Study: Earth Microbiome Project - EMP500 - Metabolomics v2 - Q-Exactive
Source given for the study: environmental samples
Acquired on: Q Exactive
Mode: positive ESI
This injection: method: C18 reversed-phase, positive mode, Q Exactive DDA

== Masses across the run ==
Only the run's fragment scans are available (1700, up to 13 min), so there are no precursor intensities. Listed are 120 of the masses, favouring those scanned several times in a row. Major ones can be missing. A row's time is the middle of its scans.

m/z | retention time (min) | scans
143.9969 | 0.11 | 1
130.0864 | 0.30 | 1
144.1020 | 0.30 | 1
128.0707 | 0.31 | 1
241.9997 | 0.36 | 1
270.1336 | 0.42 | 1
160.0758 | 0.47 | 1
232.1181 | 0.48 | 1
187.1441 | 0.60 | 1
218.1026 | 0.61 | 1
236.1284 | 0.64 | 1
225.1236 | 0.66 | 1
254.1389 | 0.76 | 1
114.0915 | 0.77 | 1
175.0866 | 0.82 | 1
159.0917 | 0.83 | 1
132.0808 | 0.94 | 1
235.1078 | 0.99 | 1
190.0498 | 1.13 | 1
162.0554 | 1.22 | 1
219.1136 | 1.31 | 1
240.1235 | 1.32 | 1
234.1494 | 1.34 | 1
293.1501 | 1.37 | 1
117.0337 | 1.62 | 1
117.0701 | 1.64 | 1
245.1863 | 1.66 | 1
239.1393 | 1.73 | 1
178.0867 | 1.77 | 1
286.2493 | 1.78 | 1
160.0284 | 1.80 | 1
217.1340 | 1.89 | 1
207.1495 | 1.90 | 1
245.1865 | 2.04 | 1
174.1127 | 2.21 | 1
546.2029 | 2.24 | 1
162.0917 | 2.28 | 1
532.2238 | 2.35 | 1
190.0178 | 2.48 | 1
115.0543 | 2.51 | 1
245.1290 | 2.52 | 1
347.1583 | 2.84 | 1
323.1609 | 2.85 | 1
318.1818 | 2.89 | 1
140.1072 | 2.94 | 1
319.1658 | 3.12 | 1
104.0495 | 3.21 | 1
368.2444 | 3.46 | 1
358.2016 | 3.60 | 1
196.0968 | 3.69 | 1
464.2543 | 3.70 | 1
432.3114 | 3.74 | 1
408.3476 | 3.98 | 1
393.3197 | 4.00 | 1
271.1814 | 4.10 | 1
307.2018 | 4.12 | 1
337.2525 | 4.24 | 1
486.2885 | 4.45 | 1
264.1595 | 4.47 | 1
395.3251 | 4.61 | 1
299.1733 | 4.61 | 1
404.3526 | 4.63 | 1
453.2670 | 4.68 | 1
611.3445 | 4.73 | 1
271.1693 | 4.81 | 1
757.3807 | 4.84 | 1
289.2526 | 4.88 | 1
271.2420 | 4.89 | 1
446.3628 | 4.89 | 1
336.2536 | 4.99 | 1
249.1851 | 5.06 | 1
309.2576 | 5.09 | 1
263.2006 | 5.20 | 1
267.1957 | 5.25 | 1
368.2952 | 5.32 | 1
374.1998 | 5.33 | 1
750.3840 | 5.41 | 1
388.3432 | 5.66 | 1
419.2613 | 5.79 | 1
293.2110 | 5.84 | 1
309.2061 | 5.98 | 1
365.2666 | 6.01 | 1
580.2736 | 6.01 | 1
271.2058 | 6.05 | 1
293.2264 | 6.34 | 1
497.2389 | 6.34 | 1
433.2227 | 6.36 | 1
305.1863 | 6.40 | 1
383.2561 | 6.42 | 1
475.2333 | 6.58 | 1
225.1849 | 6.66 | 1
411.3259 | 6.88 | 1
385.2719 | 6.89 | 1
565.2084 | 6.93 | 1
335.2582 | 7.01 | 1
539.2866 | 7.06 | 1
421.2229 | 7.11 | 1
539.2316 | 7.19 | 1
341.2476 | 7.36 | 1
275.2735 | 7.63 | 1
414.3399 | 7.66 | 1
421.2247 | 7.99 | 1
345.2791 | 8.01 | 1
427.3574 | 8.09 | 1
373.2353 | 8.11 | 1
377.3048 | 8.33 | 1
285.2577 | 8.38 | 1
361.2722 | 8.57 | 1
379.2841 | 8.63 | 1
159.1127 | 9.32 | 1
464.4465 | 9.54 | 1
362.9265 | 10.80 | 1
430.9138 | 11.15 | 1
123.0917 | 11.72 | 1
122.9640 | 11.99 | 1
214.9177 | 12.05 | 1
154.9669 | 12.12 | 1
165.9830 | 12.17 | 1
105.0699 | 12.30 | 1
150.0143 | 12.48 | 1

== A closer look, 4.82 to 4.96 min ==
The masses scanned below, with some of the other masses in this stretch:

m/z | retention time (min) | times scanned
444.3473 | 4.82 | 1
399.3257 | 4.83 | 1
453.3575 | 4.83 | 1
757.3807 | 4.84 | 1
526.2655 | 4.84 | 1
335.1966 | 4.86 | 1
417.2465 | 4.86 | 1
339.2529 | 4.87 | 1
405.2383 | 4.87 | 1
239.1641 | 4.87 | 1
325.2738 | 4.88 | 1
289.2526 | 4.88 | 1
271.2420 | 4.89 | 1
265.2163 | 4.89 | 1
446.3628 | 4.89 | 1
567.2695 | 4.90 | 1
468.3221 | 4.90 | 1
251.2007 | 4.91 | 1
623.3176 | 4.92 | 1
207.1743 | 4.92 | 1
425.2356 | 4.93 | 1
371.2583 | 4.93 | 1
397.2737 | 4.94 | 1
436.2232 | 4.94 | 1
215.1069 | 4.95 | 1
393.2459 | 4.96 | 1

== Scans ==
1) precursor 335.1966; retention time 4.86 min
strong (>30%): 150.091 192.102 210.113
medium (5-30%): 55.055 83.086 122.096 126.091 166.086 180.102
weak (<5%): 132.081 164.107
Ion formula probably C18H27N2O4+.
Annotated peaks:
- m/z 55.055 C4H7+
- m/z 83.086 C6H11+
- m/z 122.096 C8H12N+
- m/z 126.091 C7H12NO+
- m/z 150.091 C9H12NO+
- m/z 166.086 C9H12NO2+
- m/z 180.102 C10H14NO2+
- m/z 192.102 C11H14NO2+
- m/z 210.113 C11H16NO3+

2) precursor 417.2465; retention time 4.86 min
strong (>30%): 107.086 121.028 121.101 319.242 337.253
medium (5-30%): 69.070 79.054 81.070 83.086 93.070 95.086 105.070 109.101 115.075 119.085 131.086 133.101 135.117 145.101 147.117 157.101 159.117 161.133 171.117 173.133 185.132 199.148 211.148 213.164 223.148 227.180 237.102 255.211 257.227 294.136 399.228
Formula candidates: C25H37O3S+ 0.58. Assuming C25H37O3S+: peaks explained: 337.253 C24H33O+, 319.242 C24H31+, 257.227 C19H29+, 255.211 C19H27+, 227.180 C17H23+, 223.148 C17H19+, 213.164 C16H21+, 211.148 C16H19+, 199.148 C15H19+, 185.132 C14H17+, 173.133 C13H17+, 171.117 C13H15+, 161.133 C12H17+, 159.117 C12H15+, 157.101 C12H13+, 147.117 C11H15+, 145.101 C11H13+, 135.117 C10H15+, 133.101 C10H13+, 131.086 C10H11+, 121.028 C7H5O2+, 119.085 C9H11+, 115.075 C6H11O2+, 109.101 C8H13+, 107.086 C8H11+, 105.070 C8H9+, 95.086 C7H11+, 93.070 C7H9+, 83.086 C6H11+, 81.070 C6H9+, 79.054 C6H7+, 69.070 C5H9+.

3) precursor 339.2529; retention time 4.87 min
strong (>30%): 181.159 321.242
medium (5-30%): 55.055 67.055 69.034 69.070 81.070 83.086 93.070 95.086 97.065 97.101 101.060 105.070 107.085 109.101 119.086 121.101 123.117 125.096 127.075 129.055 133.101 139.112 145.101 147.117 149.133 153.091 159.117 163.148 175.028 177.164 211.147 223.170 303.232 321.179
The ion is C20H35O4+.
Annotated peaks:
- m/z 55.055 C4H7+
- m/z 67.055 C5H7+
- m/z 69.034 C4H5O+
- m/z 69.070 C5H9+
- m/z 81.070 C6H9+
- m/z 83.086 C6H11+
- m/z 93.070 C7H9+
- m/z 95.086 C7H11+
- m/z 97.065 C6H9O+
- m/z 97.101 C7H13+
- m/z 101.060 C5H9O2+
- m/z 105.070 C8H9+
- m/z 107.085 C8H11+
- m/z 109.101 C8H13+
- m/z 119.086 C9H11+
- m/z 123.117 C9H15+
- m/z 125.096 C8H13O+
- m/z 127.075 C7H11O2+
- m/z 129.055 C6H9O3+
- m/z 133.101 C10H13+
- m/z 139.112 C9H15O+
- m/z 145.101 C11H13+
- m/z 147.117 C11H15+
- m/z 149.133 C11H17+
- m/z 153.091 C9H13O2+
- m/z 159.117 C12H15+
- m/z 163.148 C12H19+
- m/z 177.164 C13H21+
- m/z 181.159 C12H21O+
- m/z 223.170 C14H23O2+
- m/z 303.232 C20H31O2+
- m/z 321.242 C20H33O3+

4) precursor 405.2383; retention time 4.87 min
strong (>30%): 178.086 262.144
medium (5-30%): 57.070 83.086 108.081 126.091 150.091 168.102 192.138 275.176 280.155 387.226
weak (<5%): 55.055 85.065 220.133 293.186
The ion is C22H33N2O5+.
Annotated peaks:
- m/z 57.070 C4H9+
- m/z 83.086 C6H11+
- m/z 85.065 C5H9O+
- m/z 108.081 C7H10N+
- m/z 126.091 C7H12NO+
- m/z 150.091 C9H12NO+
- m/z 168.102 C9H14NO2+
- m/z 178.086 C10H12NO2+
- m/z 192.138 C12H18NO+
- m/z 262.144 C15H20NO3+
- m/z 275.176 C16H23N2O2+
- m/z 280.155 C15H22NO4+

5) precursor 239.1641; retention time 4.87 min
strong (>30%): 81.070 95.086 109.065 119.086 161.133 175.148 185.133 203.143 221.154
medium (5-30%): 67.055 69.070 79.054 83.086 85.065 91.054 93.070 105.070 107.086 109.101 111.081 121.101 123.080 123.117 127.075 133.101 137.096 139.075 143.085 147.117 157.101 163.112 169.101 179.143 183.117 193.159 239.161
The ion is C14H23O3+.
Annotated peaks:
- m/z 67.055 C5H7+
- m/z 69.070 C5H9+
- m/z 79.054 C6H7+
- m/z 81.070 C6H9+
- m/z 83.086 C6H11+
- m/z 85.065 C5H9O+
- m/z 91.054 C7H7+
- m/z 93.070 C7H9+
- m/z 95.086 C7H11+
- m/z 105.070 C8H9+
- m/z 107.086 C8H11+
- m/z 109.065 C7H9O+
- m/z 109.101 C8H13+
- m/z 111.081 C7H11O+
- m/z 119.086 C9H11+
- m/z 123.080 C8H11O+
- m/z 123.117 C9H15+
- m/z 127.075 C7H11O2+
- m/z 133.101 C10H13+
- m/z 137.096 C9H13O+
- m/z 139.075 C8H11O2+
- m/z 143.085 C11H11+
- m/z 147.117 C11H15+
- m/z 157.101 C12H13+
- m/z 161.133 C12H17+
- m/z 163.112 C11H15O+
- m/z 169.101 C13H13+
- m/z 175.148 C13H19+
- m/z 179.143 C12H19O+
- m/z 185.133 C14H17+
- m/z 193.159 C13H21O+
- m/z 203.143 C14H19O+
- m/z 221.154 C14H21O2+

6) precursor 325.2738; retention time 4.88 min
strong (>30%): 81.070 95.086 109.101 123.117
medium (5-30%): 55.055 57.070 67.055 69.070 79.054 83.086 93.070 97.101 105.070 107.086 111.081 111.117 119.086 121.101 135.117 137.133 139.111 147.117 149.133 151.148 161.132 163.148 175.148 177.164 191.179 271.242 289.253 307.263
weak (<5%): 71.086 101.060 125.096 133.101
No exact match. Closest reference: FA 20:2 ([M+H]+ 309.2788), shifted by +15.9949 (+O). 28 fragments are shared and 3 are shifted. So [M+H]+ of C20H36O3. Likely change: an extra oxygen (hydroxylated or oxidized form). Treat the relationship as a lead only.
Annotated peaks:
- m/z 67.055 C5H7+
- m/z 79.054 C6H7+
- m/z 81.070 C6H9+
- m/z 83.086 C6H11+
- m/z 93.070 C7H9+
- m/z 95.086 C7H11+
- m/z 97.101 C7H13+
- m/z 101.060 C5H9O2+
- m/z 105.070 C8H9+
- m/z 107.086 C8H11+
- m/z 109.101 C8H13+
- m/z 111.081 C7H11O+
- m/z 111.117 C8H15+
- m/z 119.086 C9H11+
- m/z 123.117 C9H15+
- m/z 125.096 C8H13O+
- m/z 133.101 C10H13+
- m/z 135.117 C10H15+
- m/z 137.133 C10H17+
- m/z 139.111 C9H15O+
- m/z 147.117 C11H15+
- m/z 149.133 C11H17+
- m/z 151.148 C11H19+
- m/z 161.132 C12H17+
- m/z 163.148 C12H19+
- m/z 175.148 C13H19+
- m/z 177.164 C13H21+
- m/z 191.179 C14H23+
- m/z 289.253 C20H33O+
- m/z 307.263 C20H35O2+

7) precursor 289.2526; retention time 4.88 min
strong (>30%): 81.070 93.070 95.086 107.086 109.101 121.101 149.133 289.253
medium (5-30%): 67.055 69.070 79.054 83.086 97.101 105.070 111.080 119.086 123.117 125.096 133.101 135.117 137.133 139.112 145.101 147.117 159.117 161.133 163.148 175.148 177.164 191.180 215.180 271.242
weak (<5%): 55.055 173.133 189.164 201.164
Appears at about the same time as scan 6, and together they fit one molecule, C20H36O3, as [M+H]+ there and [M+H-2H2O]+ here. So this ion is probably C20H33O+.
Annotated peaks:
- m/z 55.055 C4H7+
- m/z 67.055 C5H7+
- m/z 69.070 C5H9+
- m/z 79.054 C6H7+
- m/z 81.070 C6H9+
- m/z 83.086 C6H11+
- m/z 93.070 C7H9+
- m/z 95.086 C7H11+
- m/z 97.101 C7H13+
- m/z 105.070 C8H9+
- m/z 107.086 C8H11+
- m/z 109.101 C8H13+
- m/z 111.080 C7H11O+
- m/z 119.086 C9H11+
- m/z 123.117 C9H15+
- m/z 125.096 C8H13O+
- m/z 133.101 C10H13+
- m/z 135.117 C10H15+
- m/z 137.133 C10H17+
- m/z 139.112 C9H15O+
- m/z 145.101 C11H13+
- m/z 147.117 C11H15+
- m/z 149.133 C11H17+
- m/z 159.117 C12H15+
- m/z 161.133 C12H17+
- m/z 163.148 C12H19+
- m/z 173.133 C13H17+
- m/z 175.148 C13H19+
- m/z 177.164 C13H21+
- m/z 189.164 C14H21+
- m/z 191.180 C14H23+
- m/z 201.164 C15H21+
- m/z 215.180 C16H23+
- m/z 271.242 C20H31+
- m/z 289.253 C20H33O+ precursor

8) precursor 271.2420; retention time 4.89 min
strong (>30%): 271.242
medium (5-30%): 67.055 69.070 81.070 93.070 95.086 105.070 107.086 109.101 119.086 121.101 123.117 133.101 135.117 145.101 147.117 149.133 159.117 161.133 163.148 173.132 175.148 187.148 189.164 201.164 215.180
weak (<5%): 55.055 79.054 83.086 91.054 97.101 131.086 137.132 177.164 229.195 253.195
The ion is C20H31+.
Annotated peaks:
- m/z 55.055 C4H7+
- m/z 67.055 C5H7+
- m/z 69.070 C5H9+
- m/z 79.054 C6H7+
- m/z 81.070 C6H9+
- m/z 83.086 C6H11+
- m/z 91.054 C7H7+
- m/z 93.070 C7H9+
- m/z 95.086 C7H11+
- m/z 97.101 C7H13+
- m/z 105.070 C8H9+
- m/z 107.086 C8H11+
- m/z 109.101 C8H13+
- m/z 119.086 C9H11+
- m/z 123.117 C9H15+
- m/z 131.086 C10H11+
- m/z 133.101 C10H13+
- m/z 135.117 C10H15+
- m/z 137.132 C10H17+
- m/z 145.101 C11H13+
- m/z 147.117 C11H15+
- m/z 149.133 C11H17+
- m/z 159.117 C12H15+
- m/z 161.133 C12H17+
- m/z 163.148 C12H19+
- m/z 173.132 C13H17+
- m/z 175.148 C13H19+
- m/z 177.164 C13H21+
- m/z 187.148 C14H19+
- m/z 189.164 C14H21+
- m/z 201.164 C15H21+
- m/z 215.180 C16H23+
- m/z 229.195 C17H25+
- m/z 271.242 C20H31+ precursor

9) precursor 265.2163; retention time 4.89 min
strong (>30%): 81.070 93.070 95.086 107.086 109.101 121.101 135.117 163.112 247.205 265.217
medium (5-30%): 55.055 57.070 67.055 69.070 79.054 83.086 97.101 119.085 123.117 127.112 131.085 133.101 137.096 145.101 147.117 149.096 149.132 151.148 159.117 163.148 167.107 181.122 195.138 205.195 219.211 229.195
The ion is C17H29O2+. Likely class: Fatty Acyls.
Annotated peaks:
- m/z 55.055 C4H7+
- m/z 57.070 C4H9+
- m/z 67.055 C5H7+
- m/z 69.070 C5H9+
- m/z 79.054 C6H7+
- m/z 81.070 C6H9+
- m/z 83.086 C6H11+
- m/z 93.070 C7H9+
- m/z 95.086 C7H11+
- m/z 97.101 C7H13+
- m/z 107.086 C8H11+
- m/z 109.101 C8H13+
- m/z 119.085 C9H11+
- m/z 123.117 C9H15+
- m/z 127.112 C8H15O+
- m/z 131.085 C10H11+
- m/z 133.101 C10H13+
- m/z 135.117 C10H15+
- m/z 137.096 C9H13O+
- m/z 145.101 C11H13+
- m/z 147.117 C11H15+
- m/z 149.096 C10H13O+
- m/z 149.132 C11H17+
- m/z 151.148 C11H19+
- m/z 163.112 C11H15O+
- m/z 163.148 C12H19+
- m/z 167.107 C10H15O2+
- m/z 181.122 C11H17O2+
- m/z 195.138 C12H19O2+
- m/z 205.195 C15H25+
- m/z 219.211 C16H27+
- m/z 229.195 C17H25+
- m/z 247.205 C17H27O+
- m/z 265.217 C17H29O2+ precursor

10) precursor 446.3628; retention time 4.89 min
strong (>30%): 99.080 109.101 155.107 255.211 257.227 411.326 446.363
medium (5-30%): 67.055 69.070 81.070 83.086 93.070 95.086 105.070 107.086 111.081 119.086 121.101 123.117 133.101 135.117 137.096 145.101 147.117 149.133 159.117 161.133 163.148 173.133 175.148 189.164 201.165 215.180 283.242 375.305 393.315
The ion is C28H48NO3+. Likely class: Steroids and steroid derivatives.
Annotated peaks:
- m/z 67.055 C5H7+
- m/z 69.070 C5H9+
- m/z 81.070 C6H9+
- m/z 83.086 C6H11+
- m/z 93.070 C7H9+
- m/z 95.086 C7H11+
- m/z 99.080 C6H11O+
- m/z 105.070 C8H9+
- m/z 107.086 C8H11+
- m/z 109.101 C8H13+
- m/z 111.081 C7H11O+
- m/z 119.086 C9H11+
- m/z 123.117 C9H15+
- m/z 133.101 C10H13+
- m/z 135.117 C10H15+
- m/z 137.096 C9H13O+
- m/z 145.101 C11H13+
- m/z 147.117 C11H15+
- m/z 149.133 C11H17+
- m/z 155.107 C9H15O2+
- m/z 159.117 C12H15+
- m/z 161.133 C12H17+
- m/z 163.148 C12H19+
- m/z 173.133 C13H17+
- m/z 175.148 C13H19+
- m/z 189.164 C14H21+
- m/z 201.165 C15H21+
- m/z 215.180 C16H23+
- m/z 255.211 C19H27+
- m/z 257.227 C19H29+
- m/z 283.242 C21H31+
- m/z 375.305 C28H39+
- m/z 393.315 C28H41O+
- m/z 411.326 C28H43O2+
- m/z 446.363 C28H48NO3+ precursor

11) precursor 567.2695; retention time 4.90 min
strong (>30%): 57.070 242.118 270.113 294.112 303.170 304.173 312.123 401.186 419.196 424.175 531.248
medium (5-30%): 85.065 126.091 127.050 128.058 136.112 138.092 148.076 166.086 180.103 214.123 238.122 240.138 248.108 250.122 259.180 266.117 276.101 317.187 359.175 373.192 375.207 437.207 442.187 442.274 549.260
Formula candidates: C31H39N2O8+ 0.57. Assuming C31H39N2O8+: assigned ions: 549.260 C31H37N2O7+, 531.248 C31H35N2O6+, 442.274 C30H36NO2+, 442.187 C24H28NO7+, 437.207 C25H29N2O5+, 424.175 C24H26NO6+, 419.196 C25H27N2O4+, 401.186 C25H25N2O3+, 375.207 C24H27N2O2+, 373.192 C24H25N2O2+, 359.175 C23H23N2O2+, 312.123 C18H18NO4+, 303.170 C17H23N2O3+, 294.112 C18H16NO3+, 276.101 C18H14NO2+, 270.113 C16H16NO3+, 266.117 C17H16NO2+, 259.180 C16H23N2O+, 250.122 C17H16NO+, 248.108 C17H14NO+, 242.118 C15H16NO2+, 240.138 C16H18NO+, 214.123 C14H16NO+, 180.103 C10H14NO2+, 166.086 C9H12NO2+, 148.076 C9H10NO+, 138.092 C8H12NO+, 136.112 C9H14N+, 127.050 C5H7N2O2+, 126.091 C7H12NO+, 85.065 C5H9O+, 57.070 C4H9+. Precursor loses H2O to 549.260, 2 H2O to 531.248.

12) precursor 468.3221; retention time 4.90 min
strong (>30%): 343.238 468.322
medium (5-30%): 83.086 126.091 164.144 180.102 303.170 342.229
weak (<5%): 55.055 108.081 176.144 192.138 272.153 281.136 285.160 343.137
Ion formula probably C28H42N3O3+.
Annotated peaks:
- m/z 83.086 C6H11+
- m/z 126.091 C7H12NO+
- m/z 164.144 C11H18N+
- m/z 180.102 C10H14NO2+
- m/z 303.170 C17H23N2O3+
- m/z 343.238 C21H31N2O2+
- m/z 468.322 C28H42N3O3+ precursor

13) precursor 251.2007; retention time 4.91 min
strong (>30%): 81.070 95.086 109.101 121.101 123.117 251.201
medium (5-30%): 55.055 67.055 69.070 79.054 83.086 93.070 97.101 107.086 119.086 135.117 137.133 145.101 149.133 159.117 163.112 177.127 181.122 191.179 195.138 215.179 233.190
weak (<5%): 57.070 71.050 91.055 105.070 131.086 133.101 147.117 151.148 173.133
The ion is C16H27O2+. Likely class: Fatty Acyls.
Annotated peaks:
- m/z 55.055 C4H7+
- m/z 57.070 C4H9+
- m/z 67.055 C5H7+
- m/z 69.070 C5H9+
- m/z 71.050 C4H7O+
- m/z 79.054 C6H7+
- m/z 81.070 C6H9+
- m/z 83.086 C6H11+
- m/z 93.070 C7H9+
- m/z 95.086 C7H11+
- m/z 97.101 C7H13+
- m/z 105.070 C8H9+
- m/z 107.086 C8H11+
- m/z 109.101 C8H13+
- m/z 119.086 C9H11+
- m/z 123.117 C9H15+
- m/z 131.086 C10H11+
- m/z 133.101 C10H13+
- m/z 135.117 C10H15+
- m/z 137.133 C10H17+
- m/z 149.133 C11H17+
- m/z 163.112 C11H15O+
- m/z 173.133 C13H17+
- m/z 177.127 C12H17O+
- m/z 181.122 C11H17O2+
- m/z 191.179 C14H23+
- m/z 195.138 C12H19O2+
- m/z 215.179 C16H23+
- m/z 233.190 C16H25O+
- m/z 251.201 C16H27O2+ precursor

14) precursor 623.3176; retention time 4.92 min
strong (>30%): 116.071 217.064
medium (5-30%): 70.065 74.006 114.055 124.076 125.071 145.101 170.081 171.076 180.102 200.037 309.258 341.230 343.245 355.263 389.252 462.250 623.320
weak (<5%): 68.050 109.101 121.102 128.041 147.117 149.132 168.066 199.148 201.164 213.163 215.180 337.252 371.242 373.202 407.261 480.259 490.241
By mass alone: 171.076 C7H11N2O3+, 170.081 C8H12NO3+, 145.101 C11H13+, 125.071 C6H9N2O+, 124.076 C7H10NO+, 116.071 C5H10NO2+, 114.055 C5H8NO2+, 70.065 C4H8N+. Commonly read as 70.065 (proline immonium), though other structures fit.

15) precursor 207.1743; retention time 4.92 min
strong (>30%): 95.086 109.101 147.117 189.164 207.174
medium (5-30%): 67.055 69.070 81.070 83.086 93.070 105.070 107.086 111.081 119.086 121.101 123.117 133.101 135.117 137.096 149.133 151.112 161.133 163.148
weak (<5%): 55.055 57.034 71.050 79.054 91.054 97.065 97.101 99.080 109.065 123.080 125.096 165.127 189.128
The ion is C14H23O+.
Annotated peaks:
- m/z 55.055 C4H7+
- m/z 57.034 C3H5O+
- m/z 67.055 C5H7+
- m/z 69.070 C5H9+
- m/z 71.050 C4H7O+
- m/z 79.054 C6H7+
- m/z 81.070 C6H9+
- m/z 83.086 C6H11+
- m/z 91.054 C7H7+
- m/z 93.070 C7H9+
- m/z 95.086 C7H11+
- m/z 97.065 C6H9O+
- m/z 97.101 C7H13+
- m/z 99.080 C6H11O+
- m/z 105.070 C8H9+
- m/z 107.086 C8H11+
- m/z 109.065 C7H9O+
- m/z 109.101 C8H13+
- m/z 111.081 C7H11O+
- m/z 119.086 C9H11+
- m/z 123.080 C8H11O+
- m/z 123.117 C9H15+
- m/z 125.096 C8H13O+
- m/z 133.101 C10H13+
- m/z 135.117 C10H15+
- m/z 137.096 C9H13O+
- m/z 147.117 C11H15+
- m/z 149.133 C11H17+
- m/z 151.112 C10H15O+
- m/z 161.133 C12H17+
- m/z 163.148 C12H19+
- m/z 165.127 C11H17O+
- m/z 189.164 C14H21+
- m/z 207.174 C14H23O+ precursor

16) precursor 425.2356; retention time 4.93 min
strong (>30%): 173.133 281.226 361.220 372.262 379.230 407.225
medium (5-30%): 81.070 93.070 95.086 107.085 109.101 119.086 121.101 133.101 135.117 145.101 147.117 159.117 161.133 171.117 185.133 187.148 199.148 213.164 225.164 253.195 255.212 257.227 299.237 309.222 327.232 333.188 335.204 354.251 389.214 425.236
Ion formula probably C23H37O5S+.
Annotated peaks:
- m/z 81.070 C6H9+
- m/z 93.070 C7H9+
- m/z 95.086 C7H11+
- m/z 107.085 C8H11+
- m/z 109.101 C8H13+
- m/z 119.086 C9H11+
- m/z 133.101 C10H13+
- m/z 135.117 C10H15+
- m/z 145.101 C11H13+
- m/z 147.117 C11H15+
- m/z 159.117 C12H15+
- m/z 161.133 C12H17+
- m/z 171.117 C13H15+
- m/z 173.133 C13H17+
- m/z 185.133 C14H17+
- m/z 187.148 C14H19+
- m/z 199.148 C15H19+
- m/z 213.164 C16H21+
- m/z 225.164 C17H21+
- m/z 253.195 C19H25+
- m/z 257.227 C19H29+
- m/z 281.226 C21H29+
- m/z 299.237 C21H31O+
- m/z 309.222 C22H29O+
- m/z 327.232 C22H31O2+
- m/z 333.188 C20H29O2S+
- m/z 335.204 C20H31O2S+
- m/z 361.220 C22H33O2S+
- m/z 379.230 C22H35O3S+
- m/z 389.214 C23H33O3S+
- m/z 407.225 C23H35O4S+
- m/z 425.236 C23H37O5S+ precursor

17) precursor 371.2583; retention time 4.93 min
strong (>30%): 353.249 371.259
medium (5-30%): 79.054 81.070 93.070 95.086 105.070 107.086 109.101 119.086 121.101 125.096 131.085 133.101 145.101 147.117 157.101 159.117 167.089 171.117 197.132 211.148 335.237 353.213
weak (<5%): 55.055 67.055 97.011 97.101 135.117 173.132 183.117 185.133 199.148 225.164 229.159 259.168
Likely formula C24H38O5 ([M+H-2H2O]+, ion C24H35O3+). Likely class: Steroids and steroid derivatives.
Annotated peaks:
- m/z 55.055 C4H7+
- m/z 67.055 C5H7+
- m/z 79.054 C6H7+
- m/z 81.070 C6H9+
- m/z 93.070 C7H9+
- m/z 95.086 C7H11+
- m/z 97.101 C7H13+
- m/z 105.070 C8H9+
- m/z 107.086 C8H11+
- m/z 109.101 C8H13+
- m/z 119.086 C9H11+
- m/z 125.096 C8H13O+
- m/z 131.085 C10H11+
- m/z 133.101 C10H13+
- m/z 135.117 C10H15+
- m/z 145.101 C11H13+
- m/z 147.117 C11H15+
- m/z 157.101 C12H13+
- m/z 159.117 C12H15+
- m/z 171.117 C13H15+
- m/z 173.132 C13H17+
- m/z 183.117 C14H15+
- m/z 185.133 C14H17+
- m/z 197.132 C15H17+
- m/z 199.148 C15H19+
- m/z 211.148 C16H19+
- m/z 225.164 C17H21+
- m/z 229.159 C16H21O+
- m/z 259.168 C17H23O2+
- m/z 335.237 C24H31O+
- m/z 371.259 C24H35O3+ precursor
Ranked candidates for C24H38O5 [M+H-2H2O]+:
- CC(CCC(=O)O)C1CCC2C3=C(CC(O)C21C)C1(C)CCC(O)CC1CC3O, p=0.10
- none of these, p=0.90

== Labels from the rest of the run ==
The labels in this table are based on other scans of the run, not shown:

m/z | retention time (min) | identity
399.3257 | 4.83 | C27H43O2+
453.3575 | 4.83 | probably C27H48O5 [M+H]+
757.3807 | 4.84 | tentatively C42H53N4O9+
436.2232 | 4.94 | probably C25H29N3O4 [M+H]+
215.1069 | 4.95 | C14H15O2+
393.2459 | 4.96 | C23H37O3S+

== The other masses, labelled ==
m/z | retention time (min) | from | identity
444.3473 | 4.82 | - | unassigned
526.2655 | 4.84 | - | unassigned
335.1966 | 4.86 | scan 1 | tentatively C18H27N2O4+
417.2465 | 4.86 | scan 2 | unassigned
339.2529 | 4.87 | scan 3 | C20H35O4+
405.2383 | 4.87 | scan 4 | C22H33N2O5+
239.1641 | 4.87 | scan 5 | C14H23O3+
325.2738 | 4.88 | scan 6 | probably C20H36O3 [M+H]+
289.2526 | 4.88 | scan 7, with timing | probably [M+H-2H2O]+ of the molecule that gives 325.2738 (C20H36O3)
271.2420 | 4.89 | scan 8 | C20H31+
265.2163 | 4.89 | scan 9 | C17H29O2+
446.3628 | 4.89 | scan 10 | C28H48NO3+
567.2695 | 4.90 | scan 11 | unassigned
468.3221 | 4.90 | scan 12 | tentatively C28H42N3O3+
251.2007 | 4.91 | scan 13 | C16H27O2+
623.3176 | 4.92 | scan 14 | unassigned
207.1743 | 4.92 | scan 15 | C14H23O+
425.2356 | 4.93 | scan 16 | tentatively C23H37O5S+
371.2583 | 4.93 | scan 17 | probably C24H38O5 [M+H-2H2O]+
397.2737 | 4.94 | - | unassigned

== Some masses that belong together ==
- At 4.88 min, 2 masses probably come from one molecule, C20H36O3: 325.2738 [M+H]+ and 289.2526 [M+H-2H2O]+.